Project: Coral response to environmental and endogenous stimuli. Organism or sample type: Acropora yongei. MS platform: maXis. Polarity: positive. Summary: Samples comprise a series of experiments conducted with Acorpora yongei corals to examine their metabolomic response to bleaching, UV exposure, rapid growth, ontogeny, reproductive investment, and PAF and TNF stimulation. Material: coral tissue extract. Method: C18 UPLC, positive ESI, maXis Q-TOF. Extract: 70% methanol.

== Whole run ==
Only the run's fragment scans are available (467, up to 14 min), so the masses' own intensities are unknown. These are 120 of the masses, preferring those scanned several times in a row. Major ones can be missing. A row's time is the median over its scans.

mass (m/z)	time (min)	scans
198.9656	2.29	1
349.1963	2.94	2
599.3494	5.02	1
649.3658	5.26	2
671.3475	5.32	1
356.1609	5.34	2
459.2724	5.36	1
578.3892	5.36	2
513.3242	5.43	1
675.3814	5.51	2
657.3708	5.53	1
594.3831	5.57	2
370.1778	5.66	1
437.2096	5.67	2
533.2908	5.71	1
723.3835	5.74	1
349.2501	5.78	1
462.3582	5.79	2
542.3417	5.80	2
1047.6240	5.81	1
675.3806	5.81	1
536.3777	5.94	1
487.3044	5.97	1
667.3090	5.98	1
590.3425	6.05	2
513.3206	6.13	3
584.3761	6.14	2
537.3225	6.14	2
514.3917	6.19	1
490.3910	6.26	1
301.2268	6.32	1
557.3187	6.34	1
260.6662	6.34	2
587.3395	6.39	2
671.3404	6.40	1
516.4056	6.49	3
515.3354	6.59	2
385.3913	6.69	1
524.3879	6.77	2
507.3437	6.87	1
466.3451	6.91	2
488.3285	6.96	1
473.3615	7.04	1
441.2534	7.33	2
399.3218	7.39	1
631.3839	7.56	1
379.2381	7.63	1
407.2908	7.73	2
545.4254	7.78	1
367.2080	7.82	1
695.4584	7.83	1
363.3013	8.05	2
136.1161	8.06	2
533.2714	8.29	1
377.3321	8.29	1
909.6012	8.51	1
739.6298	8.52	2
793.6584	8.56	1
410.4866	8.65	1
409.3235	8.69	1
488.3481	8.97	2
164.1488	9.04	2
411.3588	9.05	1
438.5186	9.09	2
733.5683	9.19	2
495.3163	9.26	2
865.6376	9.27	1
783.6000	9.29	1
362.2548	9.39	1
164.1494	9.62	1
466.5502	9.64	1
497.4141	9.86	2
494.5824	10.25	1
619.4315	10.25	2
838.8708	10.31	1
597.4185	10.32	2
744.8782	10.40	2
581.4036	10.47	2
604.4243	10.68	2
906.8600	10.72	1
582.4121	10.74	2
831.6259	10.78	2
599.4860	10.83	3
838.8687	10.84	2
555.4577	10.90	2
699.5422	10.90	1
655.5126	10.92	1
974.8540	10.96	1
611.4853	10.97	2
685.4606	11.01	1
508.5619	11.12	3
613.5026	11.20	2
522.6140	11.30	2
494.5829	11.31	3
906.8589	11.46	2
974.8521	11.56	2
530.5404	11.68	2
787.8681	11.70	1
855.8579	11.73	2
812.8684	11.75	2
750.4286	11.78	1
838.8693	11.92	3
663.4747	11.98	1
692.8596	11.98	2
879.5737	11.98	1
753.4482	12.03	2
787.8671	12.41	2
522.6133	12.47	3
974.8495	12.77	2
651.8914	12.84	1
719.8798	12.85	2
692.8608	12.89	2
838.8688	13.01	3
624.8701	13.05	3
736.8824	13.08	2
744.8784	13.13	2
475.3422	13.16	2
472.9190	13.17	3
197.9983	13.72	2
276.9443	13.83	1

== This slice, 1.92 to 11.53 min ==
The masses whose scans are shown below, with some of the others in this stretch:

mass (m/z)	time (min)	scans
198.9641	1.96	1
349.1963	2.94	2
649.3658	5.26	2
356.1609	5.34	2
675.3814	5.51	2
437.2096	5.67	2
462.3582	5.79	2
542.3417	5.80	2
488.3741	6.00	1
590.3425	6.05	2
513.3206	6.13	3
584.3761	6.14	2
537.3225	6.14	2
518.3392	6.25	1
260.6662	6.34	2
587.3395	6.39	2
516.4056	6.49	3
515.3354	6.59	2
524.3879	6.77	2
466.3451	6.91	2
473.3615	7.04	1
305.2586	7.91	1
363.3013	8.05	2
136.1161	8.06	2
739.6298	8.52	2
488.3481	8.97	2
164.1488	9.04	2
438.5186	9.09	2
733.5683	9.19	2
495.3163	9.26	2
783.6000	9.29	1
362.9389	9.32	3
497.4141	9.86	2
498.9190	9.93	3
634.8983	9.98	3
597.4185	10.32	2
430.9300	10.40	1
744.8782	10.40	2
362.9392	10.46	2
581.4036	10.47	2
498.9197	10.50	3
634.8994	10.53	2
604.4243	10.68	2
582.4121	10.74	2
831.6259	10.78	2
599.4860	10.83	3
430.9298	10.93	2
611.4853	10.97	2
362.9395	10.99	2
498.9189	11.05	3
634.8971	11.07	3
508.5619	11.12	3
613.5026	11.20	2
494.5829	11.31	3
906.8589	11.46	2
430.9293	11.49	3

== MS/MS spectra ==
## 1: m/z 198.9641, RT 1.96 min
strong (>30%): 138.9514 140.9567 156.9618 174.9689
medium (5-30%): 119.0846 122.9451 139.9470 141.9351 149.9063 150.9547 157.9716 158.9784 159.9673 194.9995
Likely inorganic or metal-containing ion. A better scan would help confirm this.

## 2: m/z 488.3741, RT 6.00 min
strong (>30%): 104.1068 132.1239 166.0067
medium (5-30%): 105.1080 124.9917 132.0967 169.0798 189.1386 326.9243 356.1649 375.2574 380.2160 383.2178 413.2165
Best ion formula, uncertain: C30H50NO4+. Much of the strong signal is not assigned to this ion.

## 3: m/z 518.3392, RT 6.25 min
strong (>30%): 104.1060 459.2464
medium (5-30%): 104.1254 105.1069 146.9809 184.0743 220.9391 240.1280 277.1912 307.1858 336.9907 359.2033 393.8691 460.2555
Best ion formula, uncertain: C23H52NO9S+. This spectrum alone may not be enough to confirm it.

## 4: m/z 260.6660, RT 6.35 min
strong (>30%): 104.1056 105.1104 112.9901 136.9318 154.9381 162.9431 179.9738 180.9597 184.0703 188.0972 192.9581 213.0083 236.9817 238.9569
Likely inorganic or metal-containing ion. A better scan would help confirm this.

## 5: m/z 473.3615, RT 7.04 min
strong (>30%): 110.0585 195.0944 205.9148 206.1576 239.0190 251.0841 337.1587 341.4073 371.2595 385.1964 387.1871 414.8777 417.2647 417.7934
Best ion formula, uncertain: C30H49O4+. A better scan would help confirm this. Much of the strong signal is not assigned to this ion.

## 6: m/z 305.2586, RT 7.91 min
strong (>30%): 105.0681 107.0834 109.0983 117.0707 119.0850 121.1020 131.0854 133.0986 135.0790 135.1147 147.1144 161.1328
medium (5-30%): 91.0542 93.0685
Best ion formula, uncertain: C19H33N2O+. Much of the strong signal is not assigned to this ion.

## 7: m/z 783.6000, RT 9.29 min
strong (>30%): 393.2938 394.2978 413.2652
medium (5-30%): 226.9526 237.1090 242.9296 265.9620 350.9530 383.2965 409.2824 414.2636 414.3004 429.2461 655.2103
Best ion formula, uncertain: C44H84N2O7P+. Another ion of the same compound would help confirm this.

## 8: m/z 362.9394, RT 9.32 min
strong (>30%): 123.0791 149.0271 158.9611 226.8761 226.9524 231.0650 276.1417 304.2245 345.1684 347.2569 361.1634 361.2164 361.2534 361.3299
Likely inorganic or metal-containing ion. A better scan would help confirm this.

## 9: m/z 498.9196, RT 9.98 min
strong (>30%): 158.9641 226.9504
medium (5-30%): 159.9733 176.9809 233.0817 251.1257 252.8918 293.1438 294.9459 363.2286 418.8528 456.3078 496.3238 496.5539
Likely inorganic or metal-containing ion. A better scan would help confirm this.

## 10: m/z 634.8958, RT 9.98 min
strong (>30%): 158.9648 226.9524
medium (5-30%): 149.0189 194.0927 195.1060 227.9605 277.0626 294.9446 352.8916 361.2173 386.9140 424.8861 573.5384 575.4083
Likely inorganic or metal-containing ion. A better scan would help confirm this.

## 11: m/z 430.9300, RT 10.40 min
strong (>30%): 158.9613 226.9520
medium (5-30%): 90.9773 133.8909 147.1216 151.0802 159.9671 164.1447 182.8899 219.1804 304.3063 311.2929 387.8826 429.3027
Likely inorganic or metal-containing ion. A better scan would help confirm this.

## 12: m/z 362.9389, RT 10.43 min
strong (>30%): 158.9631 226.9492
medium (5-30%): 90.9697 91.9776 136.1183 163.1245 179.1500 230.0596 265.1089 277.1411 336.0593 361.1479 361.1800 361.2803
Likely inorganic or metal-containing ion. A better scan would help confirm this.

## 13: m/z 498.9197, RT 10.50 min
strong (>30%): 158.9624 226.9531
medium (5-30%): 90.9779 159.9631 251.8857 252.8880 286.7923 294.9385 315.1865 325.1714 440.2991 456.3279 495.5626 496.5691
Likely inorganic or metal-containing ion. A better scan would help confirm this.

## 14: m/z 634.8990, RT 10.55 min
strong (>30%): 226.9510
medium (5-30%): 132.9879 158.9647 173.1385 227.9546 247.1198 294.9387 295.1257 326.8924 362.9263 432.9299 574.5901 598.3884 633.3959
Likely inorganic or metal-containing ion. A better scan would help confirm this.

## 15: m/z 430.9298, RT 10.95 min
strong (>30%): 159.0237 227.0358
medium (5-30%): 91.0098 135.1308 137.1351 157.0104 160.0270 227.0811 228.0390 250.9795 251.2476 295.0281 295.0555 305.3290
Likely inorganic or metal-containing ion. A better scan would help confirm this.

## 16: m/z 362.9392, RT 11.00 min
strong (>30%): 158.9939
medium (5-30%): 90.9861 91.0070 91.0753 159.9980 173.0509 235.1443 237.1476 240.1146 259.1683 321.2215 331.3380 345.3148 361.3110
Likely inorganic or metal-containing ion. A better scan would help confirm this.

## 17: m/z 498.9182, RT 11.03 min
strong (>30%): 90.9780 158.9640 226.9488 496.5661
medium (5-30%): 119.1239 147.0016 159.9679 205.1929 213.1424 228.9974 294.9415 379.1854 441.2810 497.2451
Likely inorganic or metal-containing ion. A better scan would help confirm this.

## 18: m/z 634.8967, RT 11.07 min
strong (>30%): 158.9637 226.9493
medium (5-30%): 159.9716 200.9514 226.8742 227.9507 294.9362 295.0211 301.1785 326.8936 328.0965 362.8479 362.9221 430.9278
Likely inorganic or metal-containing ion. A better scan would help confirm this.

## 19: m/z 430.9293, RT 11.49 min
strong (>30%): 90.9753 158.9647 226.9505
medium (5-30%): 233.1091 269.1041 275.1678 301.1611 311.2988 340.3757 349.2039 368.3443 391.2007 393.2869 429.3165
Likely inorganic or metal-containing ion. A better scan would help confirm this.

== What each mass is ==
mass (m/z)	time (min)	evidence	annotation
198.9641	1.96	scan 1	probably an inorganic or metal-containing ion
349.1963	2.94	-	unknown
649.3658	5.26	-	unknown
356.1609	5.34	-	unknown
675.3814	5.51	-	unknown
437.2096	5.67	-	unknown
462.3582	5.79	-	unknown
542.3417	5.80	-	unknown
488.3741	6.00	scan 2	tentatively C30H50NO4+ (the spectrum may be mixed)
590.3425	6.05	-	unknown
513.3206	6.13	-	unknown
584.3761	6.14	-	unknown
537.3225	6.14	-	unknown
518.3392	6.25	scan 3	tentatively C23H52NO9S+
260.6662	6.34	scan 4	probably an inorganic or metal-containing ion
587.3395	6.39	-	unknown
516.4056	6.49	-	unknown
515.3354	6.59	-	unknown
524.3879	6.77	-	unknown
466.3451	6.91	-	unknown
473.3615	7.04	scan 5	tentatively C30H49O4+ (the spectrum may be mixed)
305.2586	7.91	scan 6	tentatively C19H33N2O+ (the spectrum may be mixed)
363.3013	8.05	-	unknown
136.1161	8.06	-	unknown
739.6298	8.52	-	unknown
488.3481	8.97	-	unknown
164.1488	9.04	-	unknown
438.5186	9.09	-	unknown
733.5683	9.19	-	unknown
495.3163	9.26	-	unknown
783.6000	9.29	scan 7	tentatively C44H84N2O7P+
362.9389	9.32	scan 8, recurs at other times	probably an inorganic or metal-containing ion (perhaps background, or a peak's tail)
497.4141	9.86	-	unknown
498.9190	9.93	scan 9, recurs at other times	probably an inorganic or metal-containing ion (perhaps background, or a peak's tail)
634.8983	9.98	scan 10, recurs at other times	probably an inorganic or metal-containing ion (perhaps background, or a peak's tail)
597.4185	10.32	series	likely an ethoxylated polymer, in a series 44.026 Da apart in neutral mass
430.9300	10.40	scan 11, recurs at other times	probably an inorganic or metal-containing ion (perhaps background, or a peak's tail)
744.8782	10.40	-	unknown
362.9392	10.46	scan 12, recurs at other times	probably an inorganic or metal-containing ion (perhaps background, or a peak's tail)
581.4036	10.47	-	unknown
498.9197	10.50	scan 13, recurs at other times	probably an inorganic or metal-containing ion (perhaps background, or a peak's tail)
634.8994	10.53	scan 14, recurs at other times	probably an inorganic or metal-containing ion (perhaps background, or a peak's tail)
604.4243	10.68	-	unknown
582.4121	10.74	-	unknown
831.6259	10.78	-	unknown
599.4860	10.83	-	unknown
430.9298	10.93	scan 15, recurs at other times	probably an inorganic or metal-containing ion (perhaps background, or a peak's tail)
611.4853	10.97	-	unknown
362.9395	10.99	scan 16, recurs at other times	probably an inorganic or metal-containing ion (perhaps background, or a peak's tail)
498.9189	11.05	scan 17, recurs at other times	probably an inorganic or metal-containing ion (perhaps background, or a peak's tail)
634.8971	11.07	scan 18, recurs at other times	probably an inorganic or metal-containing ion (perhaps background, or a peak's tail)
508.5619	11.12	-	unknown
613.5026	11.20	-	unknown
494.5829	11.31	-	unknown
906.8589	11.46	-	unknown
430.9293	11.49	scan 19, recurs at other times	probably an inorganic or metal-containing ion (perhaps background, or a peak's tail)